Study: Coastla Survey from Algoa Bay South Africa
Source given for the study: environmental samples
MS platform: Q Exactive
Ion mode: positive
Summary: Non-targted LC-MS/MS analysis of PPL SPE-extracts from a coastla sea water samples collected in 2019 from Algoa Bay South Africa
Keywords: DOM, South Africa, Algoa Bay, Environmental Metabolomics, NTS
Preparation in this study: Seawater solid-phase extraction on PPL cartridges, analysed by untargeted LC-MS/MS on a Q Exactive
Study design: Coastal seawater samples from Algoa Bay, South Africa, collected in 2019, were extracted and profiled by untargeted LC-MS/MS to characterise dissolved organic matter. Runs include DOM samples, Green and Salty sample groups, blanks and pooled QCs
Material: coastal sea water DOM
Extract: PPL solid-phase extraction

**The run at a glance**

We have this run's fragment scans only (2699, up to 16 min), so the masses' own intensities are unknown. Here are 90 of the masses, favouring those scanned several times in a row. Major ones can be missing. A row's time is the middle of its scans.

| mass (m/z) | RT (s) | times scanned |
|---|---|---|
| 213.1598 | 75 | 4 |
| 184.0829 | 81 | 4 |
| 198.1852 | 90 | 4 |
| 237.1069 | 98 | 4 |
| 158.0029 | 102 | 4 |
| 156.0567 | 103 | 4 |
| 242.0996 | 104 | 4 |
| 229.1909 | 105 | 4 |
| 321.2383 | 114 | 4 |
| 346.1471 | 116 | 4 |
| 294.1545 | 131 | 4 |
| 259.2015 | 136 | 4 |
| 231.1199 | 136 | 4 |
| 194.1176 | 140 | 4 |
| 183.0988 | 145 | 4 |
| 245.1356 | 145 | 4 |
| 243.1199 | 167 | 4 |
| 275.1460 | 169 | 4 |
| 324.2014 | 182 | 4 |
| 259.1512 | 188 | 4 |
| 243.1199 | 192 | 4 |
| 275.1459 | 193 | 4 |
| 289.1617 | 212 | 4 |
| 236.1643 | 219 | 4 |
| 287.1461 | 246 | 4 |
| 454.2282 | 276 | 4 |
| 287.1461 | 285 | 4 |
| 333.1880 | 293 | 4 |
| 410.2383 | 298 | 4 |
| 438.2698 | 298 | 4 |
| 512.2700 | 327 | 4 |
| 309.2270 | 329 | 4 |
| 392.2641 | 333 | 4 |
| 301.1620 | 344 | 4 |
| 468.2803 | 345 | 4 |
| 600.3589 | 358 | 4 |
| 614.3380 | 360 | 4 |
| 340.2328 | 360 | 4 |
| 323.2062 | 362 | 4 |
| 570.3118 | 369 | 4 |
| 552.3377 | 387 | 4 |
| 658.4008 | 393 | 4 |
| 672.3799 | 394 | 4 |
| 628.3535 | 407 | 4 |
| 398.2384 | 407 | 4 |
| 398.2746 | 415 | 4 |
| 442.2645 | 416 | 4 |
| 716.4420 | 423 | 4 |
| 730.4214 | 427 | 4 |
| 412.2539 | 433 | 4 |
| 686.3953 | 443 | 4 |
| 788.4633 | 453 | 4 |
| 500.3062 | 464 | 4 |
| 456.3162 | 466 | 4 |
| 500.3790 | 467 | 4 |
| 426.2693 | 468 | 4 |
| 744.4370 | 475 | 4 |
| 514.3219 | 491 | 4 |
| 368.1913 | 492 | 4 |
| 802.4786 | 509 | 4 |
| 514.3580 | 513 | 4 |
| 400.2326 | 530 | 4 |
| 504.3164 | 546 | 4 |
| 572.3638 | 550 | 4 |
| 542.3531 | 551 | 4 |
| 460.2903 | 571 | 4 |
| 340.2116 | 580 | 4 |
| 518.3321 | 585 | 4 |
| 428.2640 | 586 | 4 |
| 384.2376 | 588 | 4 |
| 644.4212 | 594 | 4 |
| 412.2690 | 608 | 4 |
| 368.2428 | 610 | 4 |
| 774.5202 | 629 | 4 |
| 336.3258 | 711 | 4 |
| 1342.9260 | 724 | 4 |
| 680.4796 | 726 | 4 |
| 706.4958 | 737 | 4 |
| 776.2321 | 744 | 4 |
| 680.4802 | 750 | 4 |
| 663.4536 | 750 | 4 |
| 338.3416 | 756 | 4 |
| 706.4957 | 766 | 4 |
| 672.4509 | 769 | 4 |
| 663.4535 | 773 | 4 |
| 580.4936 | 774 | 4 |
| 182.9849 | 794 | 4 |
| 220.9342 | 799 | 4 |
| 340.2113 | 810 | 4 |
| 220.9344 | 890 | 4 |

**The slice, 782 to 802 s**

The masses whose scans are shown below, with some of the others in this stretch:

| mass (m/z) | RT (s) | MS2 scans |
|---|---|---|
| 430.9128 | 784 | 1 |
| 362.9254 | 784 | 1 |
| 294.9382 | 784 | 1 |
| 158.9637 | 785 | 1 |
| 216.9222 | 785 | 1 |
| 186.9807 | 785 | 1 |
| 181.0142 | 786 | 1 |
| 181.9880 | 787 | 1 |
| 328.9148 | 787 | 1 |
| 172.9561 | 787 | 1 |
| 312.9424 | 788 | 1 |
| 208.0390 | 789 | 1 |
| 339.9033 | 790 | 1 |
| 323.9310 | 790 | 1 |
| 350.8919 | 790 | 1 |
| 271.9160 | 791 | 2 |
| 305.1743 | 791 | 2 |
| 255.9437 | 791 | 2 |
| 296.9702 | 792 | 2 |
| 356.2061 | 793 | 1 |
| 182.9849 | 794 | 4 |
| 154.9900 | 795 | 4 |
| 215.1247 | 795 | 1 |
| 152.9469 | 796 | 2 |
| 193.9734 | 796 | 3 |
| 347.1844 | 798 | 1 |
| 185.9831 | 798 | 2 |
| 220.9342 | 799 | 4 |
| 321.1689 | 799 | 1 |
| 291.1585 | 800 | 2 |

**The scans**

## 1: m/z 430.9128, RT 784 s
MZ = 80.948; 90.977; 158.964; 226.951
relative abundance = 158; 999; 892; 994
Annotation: Reads as salt cluster ion.

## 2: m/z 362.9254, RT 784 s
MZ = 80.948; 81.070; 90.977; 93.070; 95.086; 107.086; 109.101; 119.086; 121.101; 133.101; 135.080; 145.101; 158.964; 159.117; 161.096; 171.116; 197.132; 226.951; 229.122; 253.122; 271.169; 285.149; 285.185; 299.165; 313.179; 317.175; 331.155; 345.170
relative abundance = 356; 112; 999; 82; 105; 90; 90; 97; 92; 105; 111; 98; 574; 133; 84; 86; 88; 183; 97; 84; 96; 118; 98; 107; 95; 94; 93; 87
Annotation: Reads as salt cluster ion. This scan alone may not settle the call.

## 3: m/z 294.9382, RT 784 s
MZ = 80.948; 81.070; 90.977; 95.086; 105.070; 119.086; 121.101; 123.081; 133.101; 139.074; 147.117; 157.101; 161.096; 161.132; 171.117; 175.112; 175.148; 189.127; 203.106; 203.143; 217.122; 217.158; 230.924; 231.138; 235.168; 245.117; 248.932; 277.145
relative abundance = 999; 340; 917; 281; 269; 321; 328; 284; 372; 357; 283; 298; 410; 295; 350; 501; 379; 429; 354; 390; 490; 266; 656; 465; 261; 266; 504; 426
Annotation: Reads as salt cluster ion. This scan alone may not settle the call.

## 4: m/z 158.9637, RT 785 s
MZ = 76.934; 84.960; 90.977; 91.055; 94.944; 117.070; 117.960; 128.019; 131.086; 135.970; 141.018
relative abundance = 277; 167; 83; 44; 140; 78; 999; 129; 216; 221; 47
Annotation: Reads as salt cluster ion.

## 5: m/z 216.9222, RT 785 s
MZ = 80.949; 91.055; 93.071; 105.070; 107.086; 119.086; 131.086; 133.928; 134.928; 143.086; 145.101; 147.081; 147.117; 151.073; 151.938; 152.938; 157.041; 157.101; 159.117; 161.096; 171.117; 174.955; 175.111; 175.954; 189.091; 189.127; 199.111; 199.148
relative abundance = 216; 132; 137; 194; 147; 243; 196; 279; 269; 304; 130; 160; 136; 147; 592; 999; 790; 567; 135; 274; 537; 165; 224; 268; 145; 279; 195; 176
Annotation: Reads as inorganic or metal-containing ion. This scan alone may not settle the call.

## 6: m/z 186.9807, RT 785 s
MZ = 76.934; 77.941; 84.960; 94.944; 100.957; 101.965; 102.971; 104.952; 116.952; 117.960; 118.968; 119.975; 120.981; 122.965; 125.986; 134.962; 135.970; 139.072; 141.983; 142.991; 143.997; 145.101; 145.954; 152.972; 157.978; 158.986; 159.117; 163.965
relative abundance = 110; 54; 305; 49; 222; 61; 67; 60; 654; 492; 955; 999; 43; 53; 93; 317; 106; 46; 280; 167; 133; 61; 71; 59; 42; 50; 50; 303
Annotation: Reads as inorganic or metal-containing ion.

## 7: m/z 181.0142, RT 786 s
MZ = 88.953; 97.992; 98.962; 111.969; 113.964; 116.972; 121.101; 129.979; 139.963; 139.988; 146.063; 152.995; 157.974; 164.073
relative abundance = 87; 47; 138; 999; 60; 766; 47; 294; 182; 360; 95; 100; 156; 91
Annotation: Reads as inorganic or metal-containing ion.

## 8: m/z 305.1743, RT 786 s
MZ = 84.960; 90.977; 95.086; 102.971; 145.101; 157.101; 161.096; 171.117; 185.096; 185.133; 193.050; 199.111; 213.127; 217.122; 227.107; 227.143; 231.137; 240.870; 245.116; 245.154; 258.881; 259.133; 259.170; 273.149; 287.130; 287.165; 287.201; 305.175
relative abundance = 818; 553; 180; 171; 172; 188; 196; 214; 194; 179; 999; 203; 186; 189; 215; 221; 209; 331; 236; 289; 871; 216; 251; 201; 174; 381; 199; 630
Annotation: Ion formula C18H25O4+; adduct and structure open.
Peaks:
  305.175: C18H25O4+ (precursor)
  287.165: C18H23O3+ (H2O lost)
  273.149: C17H21O3+ (CH4O lost)
  259.170: C17H23O2+ (CH2O2 lost)
  259.133: C16H19O3+ (C2H6O lost)
  245.154: C16H21O2+ (C2H4O2 lost)
  227.143: C16H19O+ (C2H6O3 lost)
  227.107: C15H15O2+
  213.127: C15H17O+ (C3H8O3 lost)
  199.111: C14H15O+ (C4H10O3 lost)
  193.050: C10H9O4+ (C8H16 lost)
  185.133: C14H17+ (C4H8O4 lost)
  185.096: C13H13O+ (C5H12O3 lost)
  171.117: C13H15+ (C5H10O4 lost)
  161.096: C11H13O+ (C7H12O3 lost)
  157.101: C12H13+ (C6H12O4 lost)
  145.101: C11H13+ (C7H12O4 lost)
  95.086: C7H11+

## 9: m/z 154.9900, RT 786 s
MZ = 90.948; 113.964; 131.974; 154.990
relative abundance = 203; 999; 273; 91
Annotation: Reads as inorganic or metal-containing ion.

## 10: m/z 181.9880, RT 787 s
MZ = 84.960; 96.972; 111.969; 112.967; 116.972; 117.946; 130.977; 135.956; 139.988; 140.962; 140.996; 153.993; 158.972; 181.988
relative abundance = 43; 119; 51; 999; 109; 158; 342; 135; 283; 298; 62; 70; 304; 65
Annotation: Reads as inorganic or metal-containing ion.

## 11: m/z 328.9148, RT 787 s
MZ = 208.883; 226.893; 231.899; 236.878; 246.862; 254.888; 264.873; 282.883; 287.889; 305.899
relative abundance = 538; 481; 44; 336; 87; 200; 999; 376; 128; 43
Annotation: Reads as inorganic or metal-containing ion.

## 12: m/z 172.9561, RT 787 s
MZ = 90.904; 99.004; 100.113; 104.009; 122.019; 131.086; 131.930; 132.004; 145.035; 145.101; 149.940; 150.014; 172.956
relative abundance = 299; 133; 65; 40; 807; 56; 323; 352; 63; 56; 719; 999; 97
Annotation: Likely iron adduct ion: FeC4H6N2Cl+. This scan alone may not settle the call.

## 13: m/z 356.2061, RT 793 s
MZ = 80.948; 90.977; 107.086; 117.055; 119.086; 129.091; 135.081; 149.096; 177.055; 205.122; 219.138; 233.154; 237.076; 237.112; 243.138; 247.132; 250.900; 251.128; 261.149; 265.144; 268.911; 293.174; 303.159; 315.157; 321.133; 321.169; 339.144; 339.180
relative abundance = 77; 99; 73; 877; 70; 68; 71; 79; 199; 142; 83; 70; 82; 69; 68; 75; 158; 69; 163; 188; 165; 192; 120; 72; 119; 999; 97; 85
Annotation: Ion C18H30NO6+, likely [M+NH4]+ of C18H26O6; structure open.
Peaks:
  339.180: C18H27O6+ (NH3 lost)
  303.159: C18H23O4+ (2 H2O + NH3 lost)
  293.174: C17H25O4+ (CH5NO2 lost)
  265.144: C15H21O4+ (C3H9NO2 lost)
  261.149: C16H21O3+
  251.128: C14H19O4+ (C4H11NO2 lost)
  247.132: C15H19O3+
  243.138: C16H19O2+
  237.112: C13H17O4+ (C5H13NO2 lost)
  233.154: C15H21O2+ (C3H9NO4 lost)
  219.138: C14H19O2+ (C4H11NO4 lost)
  205.122: C13H17O2+ (C5H13NO4 lost)
  177.055: C10H9O3+
  149.096: C10H13O+
  135.081: C9H11O+
  129.091: C7H13O2+
  119.086: C9H11+
  117.055: C5H9O3+
  107.086: C8H11+

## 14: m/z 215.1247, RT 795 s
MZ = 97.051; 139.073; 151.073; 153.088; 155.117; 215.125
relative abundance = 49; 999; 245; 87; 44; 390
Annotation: [M+H]+ of C7H14N6O2; a weak lead is 2-N,4-N-bis(methoxymethyl)-1,3,5-triazine-2,4,6-triamine, COCNc1nc(N)nc(NCOC)n1 or something close to it.

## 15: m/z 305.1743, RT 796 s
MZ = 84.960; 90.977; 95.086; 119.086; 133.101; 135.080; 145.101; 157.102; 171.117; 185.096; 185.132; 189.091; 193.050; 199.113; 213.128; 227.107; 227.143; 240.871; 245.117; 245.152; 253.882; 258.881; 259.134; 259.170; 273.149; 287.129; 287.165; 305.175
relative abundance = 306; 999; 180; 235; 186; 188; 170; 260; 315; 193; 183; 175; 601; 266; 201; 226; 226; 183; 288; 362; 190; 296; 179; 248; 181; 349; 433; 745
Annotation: Ion formula C18H25O4+; adduct and structure open.
Peaks:
  305.175: C18H25O4+ (precursor)
  287.165: C18H23O3+ (H2O lost)
  273.149: C17H21O3+ (CH4O lost)
  259.170: C17H23O2+ (CH2O2 lost)
  259.134: C16H19O3+ (C2H6O lost)
  227.143: C16H19O+ (C2H6O3 lost)
  227.107: C15H15O2+
  213.128: C15H17O+ (C3H8O3 lost)
  199.113: C14H15O+ (C4H10O3 lost)
  193.050: C10H9O4+ (C8H16 lost)
  189.091: C12H13O2+ (C6H12O2 lost)
  185.132: C14H17+ (C4H8O4 lost)
  185.096: C13H13O+ (C5H12O3 lost)
  171.117: C13H15+ (C5H10O4 lost)
  157.102: C12H13+ (C6H12O4 lost)
  145.101: C11H13+ (C7H12O4 lost)
  135.080: C9H11O+ (C9H14O3 lost)
  133.101: C10H13+ (C8H12O4 lost)
  119.086: C9H11+ (C9H14O4 lost)
  95.086: C7H11+

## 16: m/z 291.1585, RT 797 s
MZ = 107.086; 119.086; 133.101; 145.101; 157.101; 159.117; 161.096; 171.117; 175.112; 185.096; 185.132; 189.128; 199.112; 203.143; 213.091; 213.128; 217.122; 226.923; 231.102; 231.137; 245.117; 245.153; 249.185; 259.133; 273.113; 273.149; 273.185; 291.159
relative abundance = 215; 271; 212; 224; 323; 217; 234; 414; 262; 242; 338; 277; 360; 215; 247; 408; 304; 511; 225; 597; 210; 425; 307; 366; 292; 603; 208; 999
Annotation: Ion formula C17H23O4+; adduct and structure open.
Peaks:
  291.159: C17H23O4+ (precursor)
  273.149: C17H21O3+ (H2O lost)
  259.133: C16H19O3+ (CH4O lost)
  245.153: C16H21O2+ (CH2O2 lost)
  245.117: C15H17O3+ (C2H6O lost)
  231.102: C14H15O3+ (C3H8O lost)
  217.122: C14H17O2+ (C3H6O2 lost)
  213.128: C15H17O+ (C2H6O3 lost)
  213.091: C14H13O2+
  203.143: C14H19O+ (C3H4O3 lost)
  199.112: C14H15O+ (C3H8O3 lost)
  189.128: C13H17O+ (C4H6O3 lost)
  185.132: C14H17+ (C3H6O4 lost)
  185.096: C13H13O+ (C4H10O3 lost)
  175.112: C12H15O+ (C5H8O3 lost)
  171.117: C13H15+ (C4H8O4 lost)
  161.096: C11H13O+ (C6H10O3 lost)
  159.117: C12H15+ (C5H8O4 lost)
  157.101: C12H13+ (C5H10O4 lost)
  145.101: C11H13+ (C6H10O4 lost)
  133.101: C10H13+ (C7H10O4 lost)
  119.086: C9H11+ (C8H12O4 lost)
  107.086: C8H11+ (C9H12O4 lost)

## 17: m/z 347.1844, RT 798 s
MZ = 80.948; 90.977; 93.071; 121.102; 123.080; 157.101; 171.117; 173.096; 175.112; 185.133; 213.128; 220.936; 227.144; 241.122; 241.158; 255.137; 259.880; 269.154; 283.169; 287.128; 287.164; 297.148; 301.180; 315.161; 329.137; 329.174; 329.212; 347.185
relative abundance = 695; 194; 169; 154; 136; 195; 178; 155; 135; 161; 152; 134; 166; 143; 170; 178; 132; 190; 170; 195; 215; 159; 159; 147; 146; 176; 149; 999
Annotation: Tentative composition C20H27O5+.
Peaks:
  347.185: C20H27O5+ (precursor)
  301.180: C19H25O3+ (CH2O2 lost)
  297.148: C19H21O3+
  287.164: C18H23O3+ (C2H4O2 lost)
  287.128: C17H19O4+ (C3H8O lost)
  283.169: C19H23O2+ (CH2O2 + H2O lost)
  269.154: C18H21O2+ (C2H6O3 lost)
  255.137: C17H19O2+ (C3H8O3 lost)
  241.158: C17H21O+ (C3H6O4 lost)
  241.122: C16H17O2+ (C4H10O3 lost)
  227.144: C16H19O+ (C4H8O4 lost)
  213.128: C15H17O+ (C5H10O4 lost)
  185.133: C14H17+ (C6H10O5 lost)
  175.112: C12H15O+ (C8H12O4 lost)
  173.096: C12H13O+ (C8H14O4 lost)
  171.117: C13H15+ (C7H12O5 lost)
  157.101: C12H13+ (C8H14O5 lost)
  123.080: C8H11O+
  121.102: C9H13+
  93.071: C7H9+

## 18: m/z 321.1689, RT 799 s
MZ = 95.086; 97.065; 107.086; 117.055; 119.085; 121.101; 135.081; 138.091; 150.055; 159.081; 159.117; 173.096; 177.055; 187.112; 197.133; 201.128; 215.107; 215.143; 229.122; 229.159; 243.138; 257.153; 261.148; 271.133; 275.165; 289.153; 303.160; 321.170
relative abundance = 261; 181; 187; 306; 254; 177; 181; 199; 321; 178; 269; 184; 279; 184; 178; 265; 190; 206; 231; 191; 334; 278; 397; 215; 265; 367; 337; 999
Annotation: Ion formula C18H25O5+; adduct and structure open.
Peaks:
  321.170: C18H25O5+ (precursor)
  303.160: C18H23O4+ (H2O lost)
  275.165: C17H23O3+ (CH2O2 lost)
  271.133: C17H19O3+
  261.148: C16H21O3+ (C2H4O2 lost)
  257.153: C17H21O2+ (CH2O2 + H2O lost)
  243.138: C16H19O2+ (C2H6O3 lost)
  229.159: C16H21O+ (C2H4O4 lost)
  229.122: C15H17O2+ (C3H8O3 lost)
  215.143: C15H19O+ (C3H6O4 lost)
  215.107: C14H15O2+ (C4H10O3 lost)
  201.128: C14H17O+ (C4H8O4 lost)
  197.133: C15H17+ (C3H8O5 lost)
  187.112: C13H15O+ (C5H10O4 lost)
  177.055: C10H9O3+ (C8H16O2 lost)
  173.096: C12H13O+ (C6H12O4 lost)
  159.117: C12H15+ (C6H10O5 lost)
  159.081: C11H11O+ (C7H14O4 lost)
  135.081: C9H11O+ (C9H14O4 lost)
  121.101: C9H13+
  119.085: C9H11+
  117.055: C5H9O3+
  107.086: C8H11+
  97.065: C6H9O+
  95.086: C7H11+

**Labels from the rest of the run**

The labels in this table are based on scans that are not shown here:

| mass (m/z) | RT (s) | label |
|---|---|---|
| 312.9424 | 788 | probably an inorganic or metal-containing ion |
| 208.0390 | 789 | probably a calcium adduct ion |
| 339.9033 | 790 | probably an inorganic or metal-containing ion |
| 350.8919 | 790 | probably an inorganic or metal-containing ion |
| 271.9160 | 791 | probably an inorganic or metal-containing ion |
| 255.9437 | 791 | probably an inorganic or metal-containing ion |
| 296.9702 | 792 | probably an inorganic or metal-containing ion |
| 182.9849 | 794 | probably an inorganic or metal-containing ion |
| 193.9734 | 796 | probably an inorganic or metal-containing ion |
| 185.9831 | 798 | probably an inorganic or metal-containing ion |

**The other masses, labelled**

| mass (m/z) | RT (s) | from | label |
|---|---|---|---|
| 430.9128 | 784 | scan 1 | probably a salt cluster ion |
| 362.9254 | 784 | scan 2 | probably a salt cluster ion |
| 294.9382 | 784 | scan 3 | probably a salt cluster ion |
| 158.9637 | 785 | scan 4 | probably a salt cluster ion |
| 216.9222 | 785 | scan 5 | probably an inorganic or metal-containing ion |
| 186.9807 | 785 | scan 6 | probably an inorganic or metal-containing ion |
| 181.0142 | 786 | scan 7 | probably an inorganic or metal-containing ion |
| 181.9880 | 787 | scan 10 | probably an inorganic or metal-containing ion |
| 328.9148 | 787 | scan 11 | probably an inorganic or metal-containing ion |
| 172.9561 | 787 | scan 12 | probably an iron adduct ion |
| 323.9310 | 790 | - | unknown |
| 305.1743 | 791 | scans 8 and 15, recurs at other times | C18H25O4+ (perhaps background, or a peak's tail) |
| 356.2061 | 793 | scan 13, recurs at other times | probably C18H26O6 [M+NH4]+ (perhaps background, or a peak's tail) |
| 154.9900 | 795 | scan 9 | probably an inorganic or metal-containing ion |
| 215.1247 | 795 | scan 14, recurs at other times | tentatively 2-N,4-N-bis(methoxymethyl)-1,3,5-triazine-2,4,6-triamine or an isomer, C7H14N6O2 [M+H]+, usually a lab contaminant (perhaps background, or a peak's tail) |
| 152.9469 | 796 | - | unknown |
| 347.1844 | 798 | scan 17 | tentatively C20H27O5+ |
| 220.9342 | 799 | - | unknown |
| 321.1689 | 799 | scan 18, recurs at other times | C18H25O5+ (perhaps background, or a peak's tail) |
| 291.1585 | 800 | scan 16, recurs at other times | C17H23O4+ (perhaps background, or a peak's tail) |